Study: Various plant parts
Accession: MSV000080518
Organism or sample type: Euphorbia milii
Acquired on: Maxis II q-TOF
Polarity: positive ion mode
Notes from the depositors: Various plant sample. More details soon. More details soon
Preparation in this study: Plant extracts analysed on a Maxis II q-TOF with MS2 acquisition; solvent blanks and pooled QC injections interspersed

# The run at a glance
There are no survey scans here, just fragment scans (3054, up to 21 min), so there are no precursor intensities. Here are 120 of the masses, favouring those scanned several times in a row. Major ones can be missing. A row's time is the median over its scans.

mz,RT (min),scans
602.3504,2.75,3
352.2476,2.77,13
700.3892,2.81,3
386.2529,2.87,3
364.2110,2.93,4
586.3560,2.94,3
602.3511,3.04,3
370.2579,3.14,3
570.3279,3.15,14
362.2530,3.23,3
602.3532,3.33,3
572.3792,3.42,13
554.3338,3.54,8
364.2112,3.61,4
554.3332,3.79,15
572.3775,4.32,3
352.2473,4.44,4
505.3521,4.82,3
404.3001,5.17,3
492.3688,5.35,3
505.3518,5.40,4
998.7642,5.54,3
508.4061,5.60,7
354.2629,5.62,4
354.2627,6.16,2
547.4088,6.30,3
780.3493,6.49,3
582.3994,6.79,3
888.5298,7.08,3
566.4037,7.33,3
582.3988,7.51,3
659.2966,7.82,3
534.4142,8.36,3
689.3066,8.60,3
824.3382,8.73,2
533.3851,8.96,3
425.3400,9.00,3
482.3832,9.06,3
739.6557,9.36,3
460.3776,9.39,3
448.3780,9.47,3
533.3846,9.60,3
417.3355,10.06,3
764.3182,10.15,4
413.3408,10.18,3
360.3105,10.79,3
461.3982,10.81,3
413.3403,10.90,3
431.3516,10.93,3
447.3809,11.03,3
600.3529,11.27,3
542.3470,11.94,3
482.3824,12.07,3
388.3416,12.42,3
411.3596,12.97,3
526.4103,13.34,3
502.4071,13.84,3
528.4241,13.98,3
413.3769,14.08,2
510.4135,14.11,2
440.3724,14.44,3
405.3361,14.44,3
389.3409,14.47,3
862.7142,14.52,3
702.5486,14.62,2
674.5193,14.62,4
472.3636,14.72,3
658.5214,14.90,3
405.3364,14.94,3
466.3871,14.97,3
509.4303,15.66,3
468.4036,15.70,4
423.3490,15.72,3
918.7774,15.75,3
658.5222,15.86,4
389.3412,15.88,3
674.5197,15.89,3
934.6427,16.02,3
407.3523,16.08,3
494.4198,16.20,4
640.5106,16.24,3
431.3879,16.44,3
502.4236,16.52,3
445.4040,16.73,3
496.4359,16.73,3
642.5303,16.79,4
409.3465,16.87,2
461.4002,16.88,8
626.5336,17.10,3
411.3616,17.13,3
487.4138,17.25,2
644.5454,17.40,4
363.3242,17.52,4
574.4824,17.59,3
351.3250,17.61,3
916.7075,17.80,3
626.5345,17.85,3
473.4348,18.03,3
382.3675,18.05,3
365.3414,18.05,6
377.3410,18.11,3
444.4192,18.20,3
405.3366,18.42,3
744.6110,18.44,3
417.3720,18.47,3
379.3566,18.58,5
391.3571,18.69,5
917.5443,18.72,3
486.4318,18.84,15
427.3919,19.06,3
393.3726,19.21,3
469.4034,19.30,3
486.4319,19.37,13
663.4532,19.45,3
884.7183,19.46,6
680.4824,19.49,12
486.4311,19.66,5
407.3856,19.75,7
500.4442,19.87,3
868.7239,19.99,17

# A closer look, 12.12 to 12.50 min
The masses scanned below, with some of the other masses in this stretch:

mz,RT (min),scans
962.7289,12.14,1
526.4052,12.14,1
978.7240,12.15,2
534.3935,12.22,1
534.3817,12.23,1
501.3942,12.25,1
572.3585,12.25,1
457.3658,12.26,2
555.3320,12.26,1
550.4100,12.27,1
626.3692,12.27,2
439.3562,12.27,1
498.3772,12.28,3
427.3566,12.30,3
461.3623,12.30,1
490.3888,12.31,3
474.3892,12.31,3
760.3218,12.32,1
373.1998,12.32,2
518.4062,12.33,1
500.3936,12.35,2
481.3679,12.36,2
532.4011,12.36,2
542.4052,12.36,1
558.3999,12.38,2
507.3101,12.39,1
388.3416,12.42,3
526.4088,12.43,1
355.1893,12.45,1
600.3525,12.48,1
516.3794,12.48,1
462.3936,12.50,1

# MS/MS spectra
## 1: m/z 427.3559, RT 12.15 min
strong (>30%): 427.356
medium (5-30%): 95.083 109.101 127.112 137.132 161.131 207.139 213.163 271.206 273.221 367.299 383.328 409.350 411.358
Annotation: Ion C29H47O2+, likely [M+H]+ of C29H46O2; structure open.
Peak formulas, by exact mass: 95.083: C7H11+; 109.101: C8H13+; 127.112: C8H15O+; 137.132: C10H17+; 207.139: C13H19O2+; 213.163: C16H21+; 271.206: C19H27O+; 273.221: C19H29O+; 367.299: C26H39O+; 383.328: C27H43O+; 409.350: C29H45O+; 427.356: C29H47O2+ precursor
Ranked candidates for C29H46O2 [M+H]+: CC(C=CC1(C(C)C)OC1C)C1CCC2C3CC=C4CC(O)CCC4(C)C3CCC12C 0.17; CC(=O)C(=CCC(C)C1CCC2C3CC=C4CC(O)CCC4(C)C3CCC12C)C(C)C 0.04; C=CC(O)(C=CC(C)C1CCC2C3CC=C4CC(O)CCC4(C)C3CCC12C)C(C)C 0.04; CC(C)=CC(=O)CC(C)C1CCC2C3CC=C4C(C)(C)C(O)CCC4(C)C3CCC12C 0.03; none of these 0.72

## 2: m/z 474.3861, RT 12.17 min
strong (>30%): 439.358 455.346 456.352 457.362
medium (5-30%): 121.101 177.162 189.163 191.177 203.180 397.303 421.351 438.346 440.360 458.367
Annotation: Tentative composition C30H50NO3+. The selected precursor is its M+2 isotope peak.

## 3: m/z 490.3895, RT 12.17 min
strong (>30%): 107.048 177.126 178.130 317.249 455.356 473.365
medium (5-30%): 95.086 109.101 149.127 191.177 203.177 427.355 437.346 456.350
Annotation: Tentative composition C30H52NO4+.
Peak formulas, by exact mass: 95.086: C7H11+; 107.048: C7H7O+; 109.101: C8H13+; 177.126: C12H17O+; 191.177: C14H23+; 203.177: C15H23+; 317.249: C21H33O2+; 427.355: C29H47O2+; 437.346: C30H45O2+; 455.356: C30H47O3+; 456.350: C29H46NO3+; 473.365: C30H49O4+

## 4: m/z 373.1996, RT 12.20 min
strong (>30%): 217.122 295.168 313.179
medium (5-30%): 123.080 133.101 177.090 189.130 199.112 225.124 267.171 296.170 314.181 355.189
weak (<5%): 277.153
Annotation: Tentative composition C22H29O5+.
Peak formulas, by exact mass: 123.080: C8H11O+; 177.090: C11H13O2+; 199.112: C14H15O+; 217.122: C14H17O2+; 225.124: C16H17O+; 267.171: C19H23O+; 295.168: C20H23O2+; 313.179: C20H25O3+; 355.189: C22H27O4+

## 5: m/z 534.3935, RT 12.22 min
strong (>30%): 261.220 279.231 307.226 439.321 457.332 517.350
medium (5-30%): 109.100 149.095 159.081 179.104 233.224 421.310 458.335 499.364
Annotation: No annotation.

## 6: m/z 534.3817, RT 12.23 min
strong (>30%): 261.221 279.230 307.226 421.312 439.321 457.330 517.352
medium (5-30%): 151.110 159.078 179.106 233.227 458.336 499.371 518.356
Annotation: Tentative composition C31H52NO6+.
Peak formulas, by exact mass: 151.110: C10H15O+; 179.106: C11H15O2+; 233.227: C17H29+; 261.221: C18H29O+; 279.230: C18H31O2+; 307.226: C19H31O3+; 421.312: C29H41O2+; 439.321: C29H43O3+; 457.330: C29H45O4+; 517.352: C31H49O6+
Ranked candidates for C31H48O6 [M+NH4]+: Fusidic acid, CC(=O)OC1CC2(C)C(CC(O)C3C4(C)CCC(O)C(C)C4CCC32C)C1=C(CCC=C(C)C)C(=O)O 0.24; none of these 0.76

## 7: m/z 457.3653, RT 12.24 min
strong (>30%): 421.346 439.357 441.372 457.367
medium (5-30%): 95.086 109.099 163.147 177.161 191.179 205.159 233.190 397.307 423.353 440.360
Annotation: Ion C30H49O3+, likely [M+H]+ of C30H48O3; structure open.
Peak formulas, by exact mass: 95.086: C7H11+; 109.099: C8H13+; 163.147: C12H19+; 191.179: C14H23+; 205.159: C14H21O+; 233.190: C16H25O+; 397.307: C27H41O2+; 421.346: C30H45O+; 439.357: C30H47O2+; 457.367: C30H49O3+ precursor

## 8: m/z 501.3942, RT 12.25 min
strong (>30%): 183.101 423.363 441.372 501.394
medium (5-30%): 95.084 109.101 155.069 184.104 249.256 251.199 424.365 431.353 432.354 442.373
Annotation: Tentative composition C28H54NO6+. The selected precursor is its M+1 isotope peak.

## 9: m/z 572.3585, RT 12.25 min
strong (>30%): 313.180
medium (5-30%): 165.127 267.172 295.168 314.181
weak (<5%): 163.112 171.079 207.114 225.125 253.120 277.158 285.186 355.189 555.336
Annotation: Tentative composition C33H50NO7+.
Peak formulas, by exact mass: 165.127: C11H17O+; 267.172: C19H23O+; 295.168: C20H23O2+; 313.180: C20H25O3+

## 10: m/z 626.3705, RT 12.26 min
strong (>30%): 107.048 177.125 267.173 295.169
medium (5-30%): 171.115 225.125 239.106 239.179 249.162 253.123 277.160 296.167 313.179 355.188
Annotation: Ion C36H52NO8+, likely [M+NH4]+ of C36H48O8; structure open. This scan alone may not settle the call.
Peak formulas, by exact mass: 107.048: C7H7O+; 171.115: C13H15+; 177.125: C12H17O+; 225.125: C16H17O+; 239.106: C16H15O2+; 239.179: C18H23+; 249.162: C19H21+; 253.123: C17H17O2+; 267.173: C19H23O+; 277.160: C20H21O+; 295.169: C20H23O2+; 313.179: C20H25O3+; 355.188: C22H27O4+

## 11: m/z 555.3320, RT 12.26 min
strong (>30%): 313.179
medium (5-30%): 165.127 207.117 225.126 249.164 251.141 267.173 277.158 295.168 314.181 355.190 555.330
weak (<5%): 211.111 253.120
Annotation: Ranked ion formulas (unconfirmed): C31H48NaO7+, score 0.10.

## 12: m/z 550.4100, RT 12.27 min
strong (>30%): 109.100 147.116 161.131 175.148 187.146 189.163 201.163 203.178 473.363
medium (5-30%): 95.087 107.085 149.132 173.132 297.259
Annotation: Ion C32H56NO6+, likely [M+NH4]+ of C32H52O6; structure open.
Peak formulas, by exact mass: 95.087: C7H11+; 107.085: C8H11+; 109.100: C8H13+; 147.116: C11H15+; 173.132: C13H17+; 175.148: C13H19+; 187.146: C14H19+; 189.163: C14H21+; 201.163: C15H21+; 203.178: C15H23+; 297.259: C22H33+; 473.363: C30H49O4+

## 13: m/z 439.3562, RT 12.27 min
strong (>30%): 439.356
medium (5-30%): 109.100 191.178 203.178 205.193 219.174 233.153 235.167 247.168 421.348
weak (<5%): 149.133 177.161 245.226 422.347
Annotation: Ion C30H47O2+, likely [M+H]+ of C30H46O2; structure open.
Peak formulas, by exact mass: 109.100: C8H13+; 177.161: C13H21+; 191.178: C14H23+; 203.178: C15H23+; 205.193: C15H25+; 219.174: C15H23O+; 233.153: C15H21O2+; 235.167: C15H23O2+; 245.226: C18H29+; 247.168: C16H23O2+; 421.348: C30H45O+; 439.356: C30H47O2+ precursor
Ranked candidates for C30H46O2 [M+H]+: CC1CCC2(C)CCC3(C)C(=CCC4C5(C)C=C(O)C(=O)C(C)(C)C5CCC43C)C2C1C 0.04; CC1(C)CCC2(C)CCC3(C)C(=CCC4C5(C)C(=O)C(=O)CC(C)(C)C5CCC43C)C2C1 0.03; CC1CCC2(C(=O)O)CCC3(C)C(=CCC4C5(C)CC=CC(C)(C)C5CCC43C)C2C1C 0.03; none of these 0.90

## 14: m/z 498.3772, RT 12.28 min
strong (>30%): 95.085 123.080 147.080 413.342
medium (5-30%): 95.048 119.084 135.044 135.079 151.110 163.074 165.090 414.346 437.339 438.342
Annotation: No confident match or formula.

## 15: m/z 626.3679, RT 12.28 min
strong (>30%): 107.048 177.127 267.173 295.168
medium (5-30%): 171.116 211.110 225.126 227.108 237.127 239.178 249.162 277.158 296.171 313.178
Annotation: Ion C36H52NO8+, likely [M+NH4]+ of C36H48O8; structure open.
Peak formulas, by exact mass: 107.048: C7H7O+; 171.116: C13H15+; 177.127: C12H17O+; 211.110: C15H15O+; 225.126: C16H17O+; 227.108: C15H15O2+; 237.127: C17H17O+; 239.178: C18H23+; 249.162: C19H21+; 267.173: C19H23O+; 277.158: C20H21O+; 295.168: C20H23O2+; 313.178: C20H25O3+

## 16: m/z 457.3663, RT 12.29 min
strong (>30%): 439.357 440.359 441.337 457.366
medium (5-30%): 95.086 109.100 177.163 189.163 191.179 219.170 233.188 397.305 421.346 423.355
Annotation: Ion formula C30H49O3+; adduct and structure open.
Peak formulas, by exact mass: 95.086: C7H11+; 109.100: C8H13+; 177.163: C13H21+; 189.163: C14H21+; 191.179: C14H23+; 233.188: C16H25O+; 397.305: C27H41O2+; 421.346: C30H45O+; 439.357: C30H47O2+; 441.337: C29H45O3+; 457.366: C30H49O3+ precursor

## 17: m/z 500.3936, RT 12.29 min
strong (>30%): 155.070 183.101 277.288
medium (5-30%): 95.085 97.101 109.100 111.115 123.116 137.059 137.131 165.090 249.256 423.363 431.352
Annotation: Ion C28H54NO6+, likely [M+NH4]+ of C28H50O6; structure open.
Peak formulas, by exact mass: 95.085: C7H11+; 97.101: C7H13+; 109.100: C8H13+; 111.115: C8H15+; 123.116: C9H15+; 137.059: C8H9O2+; 137.131: C10H17+; 155.070: C8H11O3+; 165.090: C10H13O2+; 183.101: C10H15O3+; 249.256: C18H33+; 277.288: C20H37+
Ranked candidates for C28H50O6 [M+NH4]+: CCCCCCCCCCCCCCCC(O)CC1CC(O)CC2(CC3OC(=O)CCC3O2)O1 0.11; none of these 0.89

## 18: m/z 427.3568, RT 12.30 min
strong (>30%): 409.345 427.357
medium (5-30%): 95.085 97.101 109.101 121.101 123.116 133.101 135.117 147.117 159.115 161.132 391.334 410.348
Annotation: Tentative composition C29H47O2+.
Peak formulas, by exact mass: 95.085: C7H11+; 97.101: C7H13+; 109.101: C8H13+; 123.116: C9H15+; 135.117: C10H15+; 147.117: C11H15+; 159.115: C12H15+; 391.334: C29H43+; 409.345: C29H45O+; 427.357: C29H47O2+ precursor

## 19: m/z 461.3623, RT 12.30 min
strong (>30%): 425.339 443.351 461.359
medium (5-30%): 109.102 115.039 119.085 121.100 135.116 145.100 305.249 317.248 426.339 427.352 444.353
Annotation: Tentative composition C29H49O4+.
Peak formulas, by exact mass: 109.102: C8H13+; 115.039: C5H7O3+; 119.085: C9H11+; 135.116: C10H15+; 145.100: C11H13+; 305.249: C20H33O2+; 317.248: C21H33O2+; 425.339: C29H45O2+; 443.351: C29H47O3+; 461.359: C29H49O4+ precursor

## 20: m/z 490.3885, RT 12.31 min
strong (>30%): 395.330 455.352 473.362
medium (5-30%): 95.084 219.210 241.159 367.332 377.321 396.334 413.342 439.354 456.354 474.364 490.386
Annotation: Ion formula C30H52NO4+; adduct and structure open.
Peak formulas, by exact mass: 95.084: C7H11+; 219.210: C16H27+; 241.159: C17H21O+; 367.332: C27H43+; 377.321: C28H41+; 395.330: C28H43O+; 413.342: C28H45O2+; 455.352: C30H47O3+; 473.362: C30H49O4+; 490.386: C30H52NO4+ precursor

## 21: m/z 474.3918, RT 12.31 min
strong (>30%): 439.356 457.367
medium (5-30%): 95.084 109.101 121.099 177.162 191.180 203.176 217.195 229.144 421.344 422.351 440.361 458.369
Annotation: Ion C30H52NO3+, likely [M+NH4]+ of C30H48O3; structure open.
Peak formulas, by exact mass: 95.084: C7H11+; 109.101: C8H13+; 177.162: C13H21+; 191.180: C14H23+; 217.195: C16H25+; 421.344: C30H45O+; 439.356: C30H47O2+; 457.367: C30H49O3+

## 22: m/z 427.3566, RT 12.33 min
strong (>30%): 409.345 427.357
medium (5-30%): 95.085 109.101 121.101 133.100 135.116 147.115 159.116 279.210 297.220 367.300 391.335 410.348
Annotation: Ion formula C29H47O2+; adduct and structure open. This scan alone may not settle the call.
Peak formulas, by exact mass: 95.085: C7H11+; 109.101: C8H13+; 135.116: C10H15+; 147.115: C11H15+; 159.116: C12H15+; 297.220: C21H29O+; 367.300: C26H39O+; 391.335: C29H43+; 409.345: C29H45O+; 427.357: C29H47O2+ precursor

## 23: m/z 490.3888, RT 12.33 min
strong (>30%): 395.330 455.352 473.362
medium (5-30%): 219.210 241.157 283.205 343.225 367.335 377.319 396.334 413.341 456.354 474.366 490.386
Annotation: Ion formula C30H52NO4+; adduct and structure open.
Peak formulas, by exact mass: 219.210: C16H27+; 241.157: C17H21O+; 367.335: C27H43+; 377.319: C28H41+; 395.330: C28H43O+; 413.341: C28H45O2+; 455.352: C30H47O3+; 473.362: C30H49O4+; 490.386: C30H52NO4+ precursor

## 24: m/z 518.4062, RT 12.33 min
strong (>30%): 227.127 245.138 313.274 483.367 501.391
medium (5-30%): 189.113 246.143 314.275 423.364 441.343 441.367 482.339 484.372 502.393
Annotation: Tentative composition C28H56NO7+.
Peak formulas, by exact mass: 189.113: C9H17O4+; 227.127: C12H19O4+; 245.138: C12H21O5+; 313.274: C19H37O3+; 483.367: C28H51O6+

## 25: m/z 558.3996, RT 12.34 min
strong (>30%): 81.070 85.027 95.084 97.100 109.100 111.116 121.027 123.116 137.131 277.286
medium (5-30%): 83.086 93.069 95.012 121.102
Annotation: Tentative composition C30H56NO8+.
Peak formulas, by exact mass: 81.070: C6H9+; 83.086: C6H11+; 85.027: C4H5O2+; 93.069: C7H9+; 95.012: C5H3O2+; 95.084: C7H11+; 97.100: C7H13+; 109.100: C8H13+; 111.116: C8H15+; 121.027: C7H5O2+; 123.116: C9H15+; 137.131: C10H17+; 277.286: C20H37+

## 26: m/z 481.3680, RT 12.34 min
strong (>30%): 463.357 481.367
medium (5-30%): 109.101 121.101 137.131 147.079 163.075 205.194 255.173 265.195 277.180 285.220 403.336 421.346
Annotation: Ion formula C32H49O3+; adduct and structure open.
Peak formulas, by exact mass: 109.101: C8H13+; 137.131: C10H17+; 147.079: C10H11O+; 163.075: C10H11O2+; 205.194: C15H25+; 255.173: C18H23O+; 265.195: C20H25+; 277.180: C17H25O3+; 285.220: C20H29O+; 403.336: C30H43+; 421.346: C30H45O+; 463.357: C32H47O2+; 481.367: C32H49O3+ precursor

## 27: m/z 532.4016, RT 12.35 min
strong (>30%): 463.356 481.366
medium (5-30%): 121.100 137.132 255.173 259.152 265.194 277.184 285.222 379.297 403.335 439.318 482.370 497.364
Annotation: Ion C32H54NO5+, likely [M+NH4]+ of C32H50O5; structure open.

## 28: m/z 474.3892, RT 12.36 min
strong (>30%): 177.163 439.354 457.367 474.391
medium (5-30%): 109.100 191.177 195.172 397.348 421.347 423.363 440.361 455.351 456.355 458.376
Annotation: Ion C30H52NO3+, likely [M+NH4]+ of C30H48O3; structure open.
Peak formulas, by exact mass: 109.100: C8H13+; 177.163: C13H21+; 191.177: C14H23+; 195.172: C13H23O+; 397.348: C28H45O+; 421.347: C30H45O+; 439.354: C30H47O2+; 457.367: C30H49O3+; 474.391: C30H52NO3+ precursor

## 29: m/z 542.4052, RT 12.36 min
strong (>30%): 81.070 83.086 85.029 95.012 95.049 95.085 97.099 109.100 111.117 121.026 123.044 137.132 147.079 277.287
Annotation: Ranked ion formulas (unconfirmed): C30H56NO7+, score 0.65. Assuming C30H56NO7+: peaks explained: 277.287 C20H37+, 147.079 C10H11O+, 137.132 C10H17+, 123.044 C7H7O2+, 121.026 C7H5O2+, 111.117 C8H15+, 109.100 C8H13+, 97.099 C7H13+, 95.085 C7H11+, 95.049 C6H7O+, 95.012 C5H3O2+, 85.029 C4H5O2+, 83.086 C6H11+, 81.070 C6H9+.

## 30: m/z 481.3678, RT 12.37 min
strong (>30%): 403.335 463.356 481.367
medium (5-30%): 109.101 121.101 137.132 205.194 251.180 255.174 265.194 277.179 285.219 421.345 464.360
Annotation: Ion formula C32H49O3+; adduct and structure open.
Peak formulas, by exact mass: 109.101: C8H13+; 137.132: C10H17+; 205.194: C15H25+; 251.180: C19H23+; 255.174: C18H23O+; 265.194: C20H25+; 277.179: C17H25O3+; 285.219: C20H29O+; 403.335: C30H43+; 421.345: C30H45O+; 463.356: C32H47O2+; 481.367: C32H49O3+ precursor

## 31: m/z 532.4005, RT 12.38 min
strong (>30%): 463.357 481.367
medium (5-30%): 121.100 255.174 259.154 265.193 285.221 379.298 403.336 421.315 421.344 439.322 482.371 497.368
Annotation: Ion C32H54NO5+, likely [M+NH4]+ of C32H50O5; structure open.

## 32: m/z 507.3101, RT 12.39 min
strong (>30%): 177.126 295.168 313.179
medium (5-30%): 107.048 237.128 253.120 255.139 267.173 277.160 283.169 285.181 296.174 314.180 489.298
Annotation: Ion formula C32H43O5+; adduct and structure open.
Peak formulas, by exact mass: 107.048: C7H7O+; 177.126: C12H17O+; 237.128: C17H17O+; 253.120: C17H17O2+; 255.139: C17H19O2+; 267.173: C19H23O+; 277.160: C20H21O+; 283.169: C19H23O2+; 285.181: C19H25O2+; 295.168: C20H23O2+; 313.179: C20H25O3+; 489.298: C32H41O4+

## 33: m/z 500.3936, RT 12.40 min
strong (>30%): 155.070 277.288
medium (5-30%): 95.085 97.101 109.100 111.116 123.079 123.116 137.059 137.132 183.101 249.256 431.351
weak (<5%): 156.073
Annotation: Ion C28H54NO6+, likely [M+NH4]+ of C28H50O6; structure open.
Peak formulas, by exact mass: 95.085: C7H11+; 97.101: C7H13+; 109.100: C8H13+; 111.116: C8H15+; 123.079: C8H11O+; 123.116: C9H15+; 137.059: C8H9O2+; 137.132: C10H17+; 155.070: C8H11O3+; 183.101: C10H15O3+; 249.256: C18H33+; 277.288: C20H37+
Ranked candidates for C28H50O6 [M+NH4]+: CCCCCCCCCCCCCCCC(O)CC1CC(O)CC2(CC3OC(=O)CCC3O2)O1 0.11; none of these 0.89

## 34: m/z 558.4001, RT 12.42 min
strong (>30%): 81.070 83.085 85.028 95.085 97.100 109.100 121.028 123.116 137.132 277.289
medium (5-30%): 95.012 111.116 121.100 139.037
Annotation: Tentative composition C30H56NO8+.
Peak formulas, by exact mass: 81.070: C6H9+; 83.085: C6H11+; 85.028: C4H5O2+; 95.012: C5H3O2+; 95.085: C7H11+; 97.100: C7H13+; 109.100: C8H13+; 111.116: C8H15+; 121.028: C7H5O2+; 123.116: C9H15+; 137.132: C10H17+; 139.037: C7H7O3+; 277.289: C20H37+

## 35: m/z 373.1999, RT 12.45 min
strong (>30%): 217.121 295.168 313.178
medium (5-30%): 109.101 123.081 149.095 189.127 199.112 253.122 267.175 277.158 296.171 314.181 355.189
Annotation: Tentative composition C22H29O5+.
Peak formulas, by exact mass: 109.101: C8H13+; 123.081: C8H11O+; 149.095: C10H13O+; 189.127: C13H17O+; 199.112: C14H15O+; 217.121: C14H17O2+; 253.122: C17H17O2+; 267.175: C19H23O+; 277.158: C20H21O+; 295.168: C20H23O2+; 313.178: C20H25O3+; 355.189: C22H27O4+

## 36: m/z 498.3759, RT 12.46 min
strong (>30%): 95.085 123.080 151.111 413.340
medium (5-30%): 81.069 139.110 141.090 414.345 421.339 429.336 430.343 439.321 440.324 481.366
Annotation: Tentative composition C28H52NO6+. This scan alone may not settle the call.
Peak formulas, by exact mass: 81.069: C6H9+; 95.085: C7H11+; 123.080: C8H11O+; 139.110: C9H15O+; 141.090: C8H13O2+; 151.111: C10H15O+

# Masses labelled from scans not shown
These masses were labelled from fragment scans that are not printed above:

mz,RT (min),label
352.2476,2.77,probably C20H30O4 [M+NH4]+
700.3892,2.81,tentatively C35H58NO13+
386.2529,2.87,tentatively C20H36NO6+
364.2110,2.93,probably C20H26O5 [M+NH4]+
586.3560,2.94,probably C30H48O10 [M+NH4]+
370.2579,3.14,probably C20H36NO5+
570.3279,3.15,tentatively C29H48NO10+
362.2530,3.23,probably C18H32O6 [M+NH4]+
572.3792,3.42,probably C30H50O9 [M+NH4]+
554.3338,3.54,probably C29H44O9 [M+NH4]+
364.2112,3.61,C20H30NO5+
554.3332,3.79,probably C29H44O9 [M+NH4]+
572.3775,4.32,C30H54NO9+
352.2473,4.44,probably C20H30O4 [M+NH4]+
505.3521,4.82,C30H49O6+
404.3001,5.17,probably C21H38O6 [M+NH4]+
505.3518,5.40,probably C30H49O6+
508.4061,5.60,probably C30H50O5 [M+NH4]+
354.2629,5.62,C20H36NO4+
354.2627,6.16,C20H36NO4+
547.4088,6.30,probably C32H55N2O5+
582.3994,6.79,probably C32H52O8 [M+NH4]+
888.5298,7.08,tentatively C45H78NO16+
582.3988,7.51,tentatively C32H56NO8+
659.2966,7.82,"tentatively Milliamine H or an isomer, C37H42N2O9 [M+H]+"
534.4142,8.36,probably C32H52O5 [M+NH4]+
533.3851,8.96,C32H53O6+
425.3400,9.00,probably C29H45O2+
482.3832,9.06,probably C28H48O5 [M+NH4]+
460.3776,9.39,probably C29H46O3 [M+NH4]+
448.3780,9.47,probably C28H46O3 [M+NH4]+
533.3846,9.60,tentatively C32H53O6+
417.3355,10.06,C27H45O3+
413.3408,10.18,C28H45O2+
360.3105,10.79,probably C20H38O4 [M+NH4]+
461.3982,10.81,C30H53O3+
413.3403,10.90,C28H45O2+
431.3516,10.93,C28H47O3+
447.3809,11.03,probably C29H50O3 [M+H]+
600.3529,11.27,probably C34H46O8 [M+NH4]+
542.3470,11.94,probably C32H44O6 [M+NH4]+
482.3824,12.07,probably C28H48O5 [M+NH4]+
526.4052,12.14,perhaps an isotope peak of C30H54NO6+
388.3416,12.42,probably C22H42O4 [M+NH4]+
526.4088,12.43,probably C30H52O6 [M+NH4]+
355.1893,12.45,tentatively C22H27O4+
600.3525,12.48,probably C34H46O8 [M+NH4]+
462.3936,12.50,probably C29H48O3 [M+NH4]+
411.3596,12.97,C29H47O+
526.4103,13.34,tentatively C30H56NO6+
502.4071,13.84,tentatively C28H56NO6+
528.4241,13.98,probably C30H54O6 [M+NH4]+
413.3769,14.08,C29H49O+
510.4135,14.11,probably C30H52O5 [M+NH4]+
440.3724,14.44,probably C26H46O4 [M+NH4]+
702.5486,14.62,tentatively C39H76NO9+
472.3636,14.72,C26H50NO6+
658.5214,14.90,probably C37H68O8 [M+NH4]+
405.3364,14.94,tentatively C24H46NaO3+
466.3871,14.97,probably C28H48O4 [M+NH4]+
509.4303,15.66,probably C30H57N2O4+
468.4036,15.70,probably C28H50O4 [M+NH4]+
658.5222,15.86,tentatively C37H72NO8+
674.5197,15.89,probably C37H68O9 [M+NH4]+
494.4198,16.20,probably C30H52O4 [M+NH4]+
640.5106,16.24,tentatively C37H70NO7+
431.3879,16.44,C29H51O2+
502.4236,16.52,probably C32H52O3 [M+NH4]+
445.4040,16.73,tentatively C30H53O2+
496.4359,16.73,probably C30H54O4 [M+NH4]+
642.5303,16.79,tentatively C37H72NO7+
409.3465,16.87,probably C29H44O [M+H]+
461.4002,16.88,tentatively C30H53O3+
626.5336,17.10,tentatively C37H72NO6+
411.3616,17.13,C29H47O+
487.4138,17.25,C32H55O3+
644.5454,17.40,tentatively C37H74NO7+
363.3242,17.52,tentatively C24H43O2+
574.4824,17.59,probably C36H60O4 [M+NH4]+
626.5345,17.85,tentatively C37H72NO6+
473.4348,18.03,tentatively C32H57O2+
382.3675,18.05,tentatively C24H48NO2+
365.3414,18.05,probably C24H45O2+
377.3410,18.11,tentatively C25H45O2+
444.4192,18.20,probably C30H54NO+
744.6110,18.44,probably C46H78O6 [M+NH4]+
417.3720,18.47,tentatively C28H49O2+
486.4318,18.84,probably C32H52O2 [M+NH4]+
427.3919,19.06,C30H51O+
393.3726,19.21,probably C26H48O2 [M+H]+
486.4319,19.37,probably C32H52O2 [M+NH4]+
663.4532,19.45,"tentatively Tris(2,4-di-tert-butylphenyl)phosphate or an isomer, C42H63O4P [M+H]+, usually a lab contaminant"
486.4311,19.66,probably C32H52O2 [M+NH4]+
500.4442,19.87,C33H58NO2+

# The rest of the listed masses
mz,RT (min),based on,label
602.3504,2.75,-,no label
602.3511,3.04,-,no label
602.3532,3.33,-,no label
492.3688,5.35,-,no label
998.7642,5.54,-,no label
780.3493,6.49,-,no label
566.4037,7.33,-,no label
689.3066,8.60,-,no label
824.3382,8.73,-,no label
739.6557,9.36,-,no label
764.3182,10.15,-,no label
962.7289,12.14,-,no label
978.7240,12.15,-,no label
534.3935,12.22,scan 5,no label
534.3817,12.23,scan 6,tentatively C31H52NO6+
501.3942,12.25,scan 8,perhaps an isotope peak of C28H54NO6+
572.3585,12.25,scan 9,tentatively C33H50NO7+
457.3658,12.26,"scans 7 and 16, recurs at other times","probably C30H48O3 [M+H]+ (perhaps background, or a peak's tail)"
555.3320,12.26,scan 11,no label
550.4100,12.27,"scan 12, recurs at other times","probably C32H52O6 [M+NH4]+ (perhaps background, or a peak's tail)"
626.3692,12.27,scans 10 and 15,probably C36H48O8 [M+NH4]+
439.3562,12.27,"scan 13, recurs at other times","probably C30H46O2 [M+H]+ (perhaps background, or a peak's tail)"
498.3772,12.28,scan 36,tentatively C28H52NO6+
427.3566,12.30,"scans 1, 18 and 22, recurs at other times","probably C29H46O2 [M+H]+ (perhaps background, or a peak's tail)"
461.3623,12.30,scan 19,tentatively C29H49O4+
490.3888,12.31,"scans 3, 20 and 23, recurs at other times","tentatively C30H52NO4+ (perhaps background, or a peak's tail)"
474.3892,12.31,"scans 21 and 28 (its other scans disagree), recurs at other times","probably C30H48O3 [M+NH4]+ (perhaps background, or a peak's tail)"
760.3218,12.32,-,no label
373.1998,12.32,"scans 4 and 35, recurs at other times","tentatively C22H29O5+ (perhaps background, or a peak's tail)"
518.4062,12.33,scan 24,tentatively C28H56NO7+
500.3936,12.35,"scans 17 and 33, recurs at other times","probably C28H50O6 [M+NH4]+ (perhaps background, or a peak's tail)"
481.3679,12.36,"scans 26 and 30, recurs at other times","C32H49O3+ (perhaps background, or a peak's tail)"
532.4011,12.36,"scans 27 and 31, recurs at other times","probably C32H50O5 [M+NH4]+ (perhaps background, or a peak's tail)"
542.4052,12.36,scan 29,no label
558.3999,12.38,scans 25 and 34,tentatively C30H56NO8+
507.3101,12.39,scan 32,C32H43O5+
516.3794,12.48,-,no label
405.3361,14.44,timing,probably [M+H-H2O]+ of the molecule that gives 440.3724 (C26H46O4)
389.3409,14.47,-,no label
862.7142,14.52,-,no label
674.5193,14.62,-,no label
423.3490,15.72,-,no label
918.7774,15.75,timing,probably [2M+NH4]+ of the molecule that gives 468.4036 (C28H50O4)
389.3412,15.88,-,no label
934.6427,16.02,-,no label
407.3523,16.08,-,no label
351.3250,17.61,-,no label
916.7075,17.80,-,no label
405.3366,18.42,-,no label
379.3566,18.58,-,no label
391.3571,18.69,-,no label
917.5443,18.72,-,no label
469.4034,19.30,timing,probably [M+H]+ of the molecule that gives 486.4319 (C32H52O2)
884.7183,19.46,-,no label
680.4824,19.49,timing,"probably [M+NH4]+ of the molecule that gives 663.4532 (tentatively Tris(2,4-di-tert-butylphenyl)phosphate or an isomer), usually a lab contaminant"
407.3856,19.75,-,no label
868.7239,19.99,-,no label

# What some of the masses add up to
- At 14.44 min, 2 masses probably come from one molecule, C26H46O4: 440.3724 [M+NH4]+ and 405.3361 [M+H-H2O]+.
- At 15.70 min, 2 masses probably come from one molecule, C28H50O4: 468.4036 [M+NH4]+ and 918.7774 [2M+NH4]+.
- At 19.37 min, 2 masses probably come from one molecule, C32H52O2: 486.4319 [M+NH4]+ and 469.4034 [M+H]+.
- At 19.45 min, 2 masses probably come from one molecule, tentatively Tris(2,4-di-tert-butylphenyl)phosphate or an isomer (C42H63O4P), usually a lab contaminant: 663.4532 [M+H]+ and 680.4824 [M+NH4]+.